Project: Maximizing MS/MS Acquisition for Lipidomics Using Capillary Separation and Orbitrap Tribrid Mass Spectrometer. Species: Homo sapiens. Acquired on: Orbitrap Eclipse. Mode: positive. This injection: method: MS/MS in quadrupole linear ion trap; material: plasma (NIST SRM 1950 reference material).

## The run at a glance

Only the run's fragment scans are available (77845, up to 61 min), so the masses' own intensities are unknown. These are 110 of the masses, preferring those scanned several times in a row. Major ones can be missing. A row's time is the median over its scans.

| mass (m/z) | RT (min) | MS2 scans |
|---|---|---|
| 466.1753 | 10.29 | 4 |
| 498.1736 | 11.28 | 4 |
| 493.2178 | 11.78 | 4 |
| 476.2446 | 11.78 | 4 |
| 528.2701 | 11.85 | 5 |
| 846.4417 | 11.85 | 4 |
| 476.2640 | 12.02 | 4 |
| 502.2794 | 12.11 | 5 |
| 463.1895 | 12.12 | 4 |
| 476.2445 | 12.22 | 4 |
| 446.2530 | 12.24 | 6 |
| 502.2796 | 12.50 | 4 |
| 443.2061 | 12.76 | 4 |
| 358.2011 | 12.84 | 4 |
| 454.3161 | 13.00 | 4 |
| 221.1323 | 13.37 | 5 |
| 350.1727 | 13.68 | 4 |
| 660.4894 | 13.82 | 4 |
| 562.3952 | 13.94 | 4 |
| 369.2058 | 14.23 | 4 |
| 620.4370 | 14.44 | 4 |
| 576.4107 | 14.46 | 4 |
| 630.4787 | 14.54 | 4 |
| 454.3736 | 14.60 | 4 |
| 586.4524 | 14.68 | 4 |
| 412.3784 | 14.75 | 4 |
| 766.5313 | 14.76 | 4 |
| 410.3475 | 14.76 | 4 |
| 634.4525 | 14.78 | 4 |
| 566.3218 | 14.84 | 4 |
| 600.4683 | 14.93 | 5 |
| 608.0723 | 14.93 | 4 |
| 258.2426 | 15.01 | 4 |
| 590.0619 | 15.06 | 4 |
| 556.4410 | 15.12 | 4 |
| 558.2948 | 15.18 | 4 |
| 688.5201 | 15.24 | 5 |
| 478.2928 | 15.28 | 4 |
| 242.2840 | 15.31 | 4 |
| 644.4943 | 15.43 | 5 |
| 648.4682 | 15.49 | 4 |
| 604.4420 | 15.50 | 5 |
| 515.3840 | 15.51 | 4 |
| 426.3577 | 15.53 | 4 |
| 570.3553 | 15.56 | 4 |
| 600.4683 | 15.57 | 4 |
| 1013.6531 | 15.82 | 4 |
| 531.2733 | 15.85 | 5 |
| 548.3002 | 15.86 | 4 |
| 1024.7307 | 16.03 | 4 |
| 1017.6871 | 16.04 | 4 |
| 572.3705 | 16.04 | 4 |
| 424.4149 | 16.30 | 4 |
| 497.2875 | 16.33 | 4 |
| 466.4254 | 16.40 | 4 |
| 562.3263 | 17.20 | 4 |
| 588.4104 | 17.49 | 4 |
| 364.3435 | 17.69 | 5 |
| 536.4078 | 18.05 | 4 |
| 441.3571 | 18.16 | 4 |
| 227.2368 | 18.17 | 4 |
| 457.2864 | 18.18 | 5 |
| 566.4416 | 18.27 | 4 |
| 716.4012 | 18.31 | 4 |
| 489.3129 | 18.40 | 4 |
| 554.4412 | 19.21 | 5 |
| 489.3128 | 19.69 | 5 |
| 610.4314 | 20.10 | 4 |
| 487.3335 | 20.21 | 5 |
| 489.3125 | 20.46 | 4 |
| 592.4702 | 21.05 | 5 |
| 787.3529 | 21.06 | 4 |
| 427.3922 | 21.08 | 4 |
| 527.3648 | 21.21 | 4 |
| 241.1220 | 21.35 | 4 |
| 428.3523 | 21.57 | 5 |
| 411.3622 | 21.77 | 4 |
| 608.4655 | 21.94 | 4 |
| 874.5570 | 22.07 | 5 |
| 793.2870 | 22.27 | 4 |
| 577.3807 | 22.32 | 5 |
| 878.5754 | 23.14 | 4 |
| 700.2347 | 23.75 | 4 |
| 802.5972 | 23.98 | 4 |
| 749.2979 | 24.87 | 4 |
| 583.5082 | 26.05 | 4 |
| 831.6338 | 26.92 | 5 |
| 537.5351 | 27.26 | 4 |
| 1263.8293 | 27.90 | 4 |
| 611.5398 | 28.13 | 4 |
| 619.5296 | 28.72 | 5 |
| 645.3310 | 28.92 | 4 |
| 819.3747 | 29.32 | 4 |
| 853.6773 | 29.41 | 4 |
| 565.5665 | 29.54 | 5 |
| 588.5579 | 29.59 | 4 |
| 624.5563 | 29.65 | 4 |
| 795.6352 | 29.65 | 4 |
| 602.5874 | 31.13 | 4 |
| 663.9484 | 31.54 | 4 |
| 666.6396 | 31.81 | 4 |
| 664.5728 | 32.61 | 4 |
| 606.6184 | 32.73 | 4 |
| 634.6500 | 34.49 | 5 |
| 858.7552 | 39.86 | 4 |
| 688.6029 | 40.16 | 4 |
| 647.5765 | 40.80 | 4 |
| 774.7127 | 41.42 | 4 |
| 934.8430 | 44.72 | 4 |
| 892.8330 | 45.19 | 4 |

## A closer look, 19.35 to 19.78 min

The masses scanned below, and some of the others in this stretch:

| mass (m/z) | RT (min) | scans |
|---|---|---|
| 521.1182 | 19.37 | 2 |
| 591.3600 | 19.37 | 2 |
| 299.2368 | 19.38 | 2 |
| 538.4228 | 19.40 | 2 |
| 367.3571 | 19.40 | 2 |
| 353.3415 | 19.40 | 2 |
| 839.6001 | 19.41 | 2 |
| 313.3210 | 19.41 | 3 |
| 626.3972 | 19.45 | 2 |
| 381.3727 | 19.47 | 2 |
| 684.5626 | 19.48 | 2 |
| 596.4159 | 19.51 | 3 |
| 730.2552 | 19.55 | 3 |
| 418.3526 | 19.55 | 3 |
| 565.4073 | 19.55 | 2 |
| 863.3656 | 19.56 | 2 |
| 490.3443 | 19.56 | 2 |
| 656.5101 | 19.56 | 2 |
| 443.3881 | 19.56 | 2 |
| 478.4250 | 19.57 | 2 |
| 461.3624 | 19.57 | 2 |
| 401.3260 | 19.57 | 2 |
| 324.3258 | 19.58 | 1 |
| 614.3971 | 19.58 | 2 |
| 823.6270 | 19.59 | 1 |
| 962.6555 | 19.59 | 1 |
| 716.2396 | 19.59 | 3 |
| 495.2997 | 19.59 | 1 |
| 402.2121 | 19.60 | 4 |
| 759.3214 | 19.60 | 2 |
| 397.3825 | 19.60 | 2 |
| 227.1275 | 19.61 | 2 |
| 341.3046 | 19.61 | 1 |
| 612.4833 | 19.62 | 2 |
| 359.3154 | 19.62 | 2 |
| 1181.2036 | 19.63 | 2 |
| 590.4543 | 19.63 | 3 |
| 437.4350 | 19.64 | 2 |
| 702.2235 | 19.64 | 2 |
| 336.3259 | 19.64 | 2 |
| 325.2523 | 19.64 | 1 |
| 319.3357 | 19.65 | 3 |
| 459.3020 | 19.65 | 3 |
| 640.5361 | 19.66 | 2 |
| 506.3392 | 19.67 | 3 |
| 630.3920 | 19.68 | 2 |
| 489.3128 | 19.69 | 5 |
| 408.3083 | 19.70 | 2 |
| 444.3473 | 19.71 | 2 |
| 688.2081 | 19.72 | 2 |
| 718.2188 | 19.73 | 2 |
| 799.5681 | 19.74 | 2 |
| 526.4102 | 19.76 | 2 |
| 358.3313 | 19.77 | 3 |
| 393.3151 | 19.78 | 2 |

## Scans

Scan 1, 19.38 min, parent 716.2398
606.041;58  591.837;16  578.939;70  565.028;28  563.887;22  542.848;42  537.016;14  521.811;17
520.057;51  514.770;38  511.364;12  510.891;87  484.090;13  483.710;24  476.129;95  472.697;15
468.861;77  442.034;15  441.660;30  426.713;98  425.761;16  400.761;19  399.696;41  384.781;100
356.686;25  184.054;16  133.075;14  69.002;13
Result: Tentative composition C31H42NO18+. Some main peaks are unassigned, so the spectrum may be mixed.

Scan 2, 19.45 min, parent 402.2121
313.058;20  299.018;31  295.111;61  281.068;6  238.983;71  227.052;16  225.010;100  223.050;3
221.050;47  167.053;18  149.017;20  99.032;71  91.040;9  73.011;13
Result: Reads as siloxane background ion. This scan alone may not settle the call.

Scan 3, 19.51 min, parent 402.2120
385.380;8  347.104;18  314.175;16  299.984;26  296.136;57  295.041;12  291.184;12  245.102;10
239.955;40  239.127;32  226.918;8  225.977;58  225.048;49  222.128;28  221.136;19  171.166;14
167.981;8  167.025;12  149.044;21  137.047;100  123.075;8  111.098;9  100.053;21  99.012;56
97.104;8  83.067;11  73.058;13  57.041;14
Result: Reads as siloxane background ion. This scan alone may not settle the call.

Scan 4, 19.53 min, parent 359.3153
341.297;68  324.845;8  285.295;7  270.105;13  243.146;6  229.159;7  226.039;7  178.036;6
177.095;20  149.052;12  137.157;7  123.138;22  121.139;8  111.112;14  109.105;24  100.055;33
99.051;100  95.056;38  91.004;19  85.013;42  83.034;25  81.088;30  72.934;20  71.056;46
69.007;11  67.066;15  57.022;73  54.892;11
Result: Ion formula C21H43O4+; adduct and structure open. This scan alone may not settle the call. Some main peaks are unassigned, so the spectrum may be mixed.

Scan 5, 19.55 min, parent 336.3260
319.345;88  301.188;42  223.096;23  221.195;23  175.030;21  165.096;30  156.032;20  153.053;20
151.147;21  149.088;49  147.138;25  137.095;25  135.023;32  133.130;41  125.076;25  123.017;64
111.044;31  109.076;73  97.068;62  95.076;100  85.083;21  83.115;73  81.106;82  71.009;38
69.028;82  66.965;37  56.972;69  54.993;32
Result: Formula: undetermined. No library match.

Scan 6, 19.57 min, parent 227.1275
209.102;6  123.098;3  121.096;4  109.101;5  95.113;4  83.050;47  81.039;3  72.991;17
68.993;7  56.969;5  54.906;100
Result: Tentative composition C12H19O4+. This scan alone may not settle the call.

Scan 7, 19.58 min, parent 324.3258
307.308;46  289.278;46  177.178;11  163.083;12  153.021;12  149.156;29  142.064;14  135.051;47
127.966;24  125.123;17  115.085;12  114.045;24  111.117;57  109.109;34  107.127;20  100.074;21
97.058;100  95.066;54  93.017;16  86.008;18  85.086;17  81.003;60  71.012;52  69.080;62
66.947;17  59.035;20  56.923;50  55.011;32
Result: Formula: undetermined. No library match.

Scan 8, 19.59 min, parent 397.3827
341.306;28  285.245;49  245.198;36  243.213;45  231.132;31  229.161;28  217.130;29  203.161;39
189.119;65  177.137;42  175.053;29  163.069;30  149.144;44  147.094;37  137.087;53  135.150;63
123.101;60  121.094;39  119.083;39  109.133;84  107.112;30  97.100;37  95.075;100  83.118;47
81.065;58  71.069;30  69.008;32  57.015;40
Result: Formula: undetermined. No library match.

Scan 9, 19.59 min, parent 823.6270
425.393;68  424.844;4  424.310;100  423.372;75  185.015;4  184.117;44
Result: Tentative composition C46H88NaO10+. This scan alone may not settle the call. Some main peaks are unassigned, so the spectrum may be mixed.

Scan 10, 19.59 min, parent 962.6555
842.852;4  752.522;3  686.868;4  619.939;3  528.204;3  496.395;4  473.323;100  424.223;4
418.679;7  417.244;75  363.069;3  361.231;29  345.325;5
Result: Tentative composition C58H94NO6P2+. Another ion of the same compound would help confirm this.

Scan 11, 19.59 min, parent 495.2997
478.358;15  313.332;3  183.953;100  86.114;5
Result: Tentative composition C29H45NaO3P+. Another ion of the same compound would help confirm this. Some main peaks are unassigned, so the spectrum may be mixed.

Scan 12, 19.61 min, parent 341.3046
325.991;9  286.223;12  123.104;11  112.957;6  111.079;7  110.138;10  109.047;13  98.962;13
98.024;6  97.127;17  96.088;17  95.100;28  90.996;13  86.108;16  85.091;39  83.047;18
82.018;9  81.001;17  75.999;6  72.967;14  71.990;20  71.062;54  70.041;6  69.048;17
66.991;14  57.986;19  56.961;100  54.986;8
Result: Tentative composition C21H41O3+. This scan alone may not settle the call. Some main peaks are unassigned, so the spectrum may be mixed.

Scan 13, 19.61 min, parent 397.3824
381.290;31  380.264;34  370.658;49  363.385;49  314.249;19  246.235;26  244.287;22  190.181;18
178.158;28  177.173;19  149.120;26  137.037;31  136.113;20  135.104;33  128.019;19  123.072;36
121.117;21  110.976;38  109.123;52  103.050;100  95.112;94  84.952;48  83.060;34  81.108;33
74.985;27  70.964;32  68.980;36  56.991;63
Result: Formula: undetermined. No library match.

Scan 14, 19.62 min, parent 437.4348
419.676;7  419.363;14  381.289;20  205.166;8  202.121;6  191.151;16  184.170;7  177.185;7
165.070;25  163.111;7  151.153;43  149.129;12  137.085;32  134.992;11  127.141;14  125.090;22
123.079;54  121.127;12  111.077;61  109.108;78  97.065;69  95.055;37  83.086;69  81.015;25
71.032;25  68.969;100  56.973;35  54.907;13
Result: Formula: undetermined. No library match.

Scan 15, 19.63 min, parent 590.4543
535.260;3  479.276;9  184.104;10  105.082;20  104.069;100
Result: Tentative composition C32H65NO6P+. This scan alone may not settle the call.

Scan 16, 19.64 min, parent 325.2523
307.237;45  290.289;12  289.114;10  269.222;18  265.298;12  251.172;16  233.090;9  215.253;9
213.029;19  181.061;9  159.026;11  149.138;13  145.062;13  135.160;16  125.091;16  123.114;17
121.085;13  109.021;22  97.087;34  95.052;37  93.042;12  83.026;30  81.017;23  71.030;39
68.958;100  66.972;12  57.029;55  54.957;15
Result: Formula: undetermined. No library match.

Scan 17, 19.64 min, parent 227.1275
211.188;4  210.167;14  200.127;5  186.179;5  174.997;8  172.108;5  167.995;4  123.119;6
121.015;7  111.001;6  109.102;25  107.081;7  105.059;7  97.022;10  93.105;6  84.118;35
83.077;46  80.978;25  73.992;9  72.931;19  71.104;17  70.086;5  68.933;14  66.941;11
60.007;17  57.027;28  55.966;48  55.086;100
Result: Ion formula C12H19O4+; adduct and structure open. This scan alone may not settle the call. Some main peaks are unassigned, so the spectrum may be mixed.

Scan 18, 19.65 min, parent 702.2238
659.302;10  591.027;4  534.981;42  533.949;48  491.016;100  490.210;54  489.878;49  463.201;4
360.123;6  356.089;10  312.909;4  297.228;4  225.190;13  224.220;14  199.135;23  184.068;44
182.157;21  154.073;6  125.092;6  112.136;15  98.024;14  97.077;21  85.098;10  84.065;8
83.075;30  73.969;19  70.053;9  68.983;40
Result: Tentative composition C30H40NO18+. Some main peaks are unassigned, so the spectrum may be mixed.

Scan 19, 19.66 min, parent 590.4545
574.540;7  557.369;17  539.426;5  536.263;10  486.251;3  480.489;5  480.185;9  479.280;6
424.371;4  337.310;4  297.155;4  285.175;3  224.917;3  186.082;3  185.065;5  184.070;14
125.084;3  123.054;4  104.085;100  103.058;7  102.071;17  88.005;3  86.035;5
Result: Tentative composition C32H65NO6P+. Some main peaks are unassigned, so the spectrum may be mixed.

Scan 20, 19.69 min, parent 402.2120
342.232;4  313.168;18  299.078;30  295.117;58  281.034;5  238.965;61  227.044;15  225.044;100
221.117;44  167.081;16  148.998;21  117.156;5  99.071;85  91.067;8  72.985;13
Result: Reads as siloxane background ion. This scan alone may not settle the call.

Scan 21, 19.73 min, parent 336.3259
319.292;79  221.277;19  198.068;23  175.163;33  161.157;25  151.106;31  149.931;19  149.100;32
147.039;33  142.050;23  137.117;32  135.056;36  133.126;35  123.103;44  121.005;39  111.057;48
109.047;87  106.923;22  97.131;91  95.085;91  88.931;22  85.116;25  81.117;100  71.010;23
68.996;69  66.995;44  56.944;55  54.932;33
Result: Formula: undetermined. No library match.

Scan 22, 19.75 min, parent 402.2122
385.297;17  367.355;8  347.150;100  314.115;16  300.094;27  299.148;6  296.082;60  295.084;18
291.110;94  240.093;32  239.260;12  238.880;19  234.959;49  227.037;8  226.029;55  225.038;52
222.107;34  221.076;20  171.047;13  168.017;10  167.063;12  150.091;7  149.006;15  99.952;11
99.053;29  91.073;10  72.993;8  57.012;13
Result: Reads as siloxane background ion. This scan alone may not settle the call.

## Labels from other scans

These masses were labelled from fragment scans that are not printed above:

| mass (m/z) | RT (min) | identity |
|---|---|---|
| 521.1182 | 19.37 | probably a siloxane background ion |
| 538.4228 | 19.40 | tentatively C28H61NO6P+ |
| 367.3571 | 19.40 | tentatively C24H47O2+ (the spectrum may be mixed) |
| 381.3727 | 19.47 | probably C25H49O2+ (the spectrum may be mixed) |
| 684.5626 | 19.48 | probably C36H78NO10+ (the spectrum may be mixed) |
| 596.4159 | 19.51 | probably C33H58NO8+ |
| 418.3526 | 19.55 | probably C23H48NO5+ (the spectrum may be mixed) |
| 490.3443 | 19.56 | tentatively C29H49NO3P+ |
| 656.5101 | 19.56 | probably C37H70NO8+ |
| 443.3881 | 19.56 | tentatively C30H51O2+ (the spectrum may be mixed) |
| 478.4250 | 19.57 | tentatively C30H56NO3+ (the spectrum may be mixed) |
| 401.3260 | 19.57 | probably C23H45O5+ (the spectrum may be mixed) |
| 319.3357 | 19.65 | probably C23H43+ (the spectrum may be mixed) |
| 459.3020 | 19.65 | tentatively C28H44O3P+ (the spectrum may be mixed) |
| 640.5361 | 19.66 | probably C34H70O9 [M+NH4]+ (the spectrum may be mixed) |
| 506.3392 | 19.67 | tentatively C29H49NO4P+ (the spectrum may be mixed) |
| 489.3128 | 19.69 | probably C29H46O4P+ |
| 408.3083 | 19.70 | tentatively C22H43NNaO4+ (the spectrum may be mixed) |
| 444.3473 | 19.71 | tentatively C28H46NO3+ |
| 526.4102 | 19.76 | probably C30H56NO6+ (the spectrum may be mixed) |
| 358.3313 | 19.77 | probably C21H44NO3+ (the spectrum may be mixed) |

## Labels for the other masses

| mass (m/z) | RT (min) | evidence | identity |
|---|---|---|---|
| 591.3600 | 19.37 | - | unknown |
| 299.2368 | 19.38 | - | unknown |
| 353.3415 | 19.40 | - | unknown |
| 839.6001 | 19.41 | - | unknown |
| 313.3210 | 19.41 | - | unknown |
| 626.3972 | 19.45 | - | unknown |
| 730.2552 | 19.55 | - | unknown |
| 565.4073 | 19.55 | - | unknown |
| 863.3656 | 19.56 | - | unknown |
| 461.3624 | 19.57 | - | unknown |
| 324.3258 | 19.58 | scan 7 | unknown |
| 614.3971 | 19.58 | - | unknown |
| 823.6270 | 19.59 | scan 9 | tentatively C46H88NaO10+ (the spectrum may be mixed) |
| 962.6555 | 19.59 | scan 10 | tentatively C58H94NO6P2+ |
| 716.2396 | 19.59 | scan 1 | tentatively C31H42NO18+ (the spectrum may be mixed) |
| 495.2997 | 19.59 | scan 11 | tentatively C29H45NaO3P+ (the spectrum may be mixed) |
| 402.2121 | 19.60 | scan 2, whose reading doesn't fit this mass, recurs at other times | unknown (perhaps background, or a peak's tail) |
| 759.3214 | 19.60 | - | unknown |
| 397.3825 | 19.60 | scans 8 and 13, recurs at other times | unknown (perhaps background, or a peak's tail) |
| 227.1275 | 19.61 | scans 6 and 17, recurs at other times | tentatively C12H19O4+ (perhaps background, or a peak's tail) |
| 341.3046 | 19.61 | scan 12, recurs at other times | tentatively C21H41O3+ (the spectrum may be mixed) (perhaps background, or a peak's tail) |
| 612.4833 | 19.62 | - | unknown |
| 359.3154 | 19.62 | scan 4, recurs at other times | probably C21H43O4+ (the spectrum may be mixed) (perhaps background, or a peak's tail) |
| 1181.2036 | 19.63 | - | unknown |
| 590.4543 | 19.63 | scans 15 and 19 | tentatively C32H65NO6P+ |
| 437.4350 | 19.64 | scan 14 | unknown |
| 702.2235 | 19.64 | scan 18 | tentatively C30H40NO18+ (the spectrum may be mixed) |
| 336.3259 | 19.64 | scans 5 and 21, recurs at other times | unknown (perhaps background, or a peak's tail) |
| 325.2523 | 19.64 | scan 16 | unknown |
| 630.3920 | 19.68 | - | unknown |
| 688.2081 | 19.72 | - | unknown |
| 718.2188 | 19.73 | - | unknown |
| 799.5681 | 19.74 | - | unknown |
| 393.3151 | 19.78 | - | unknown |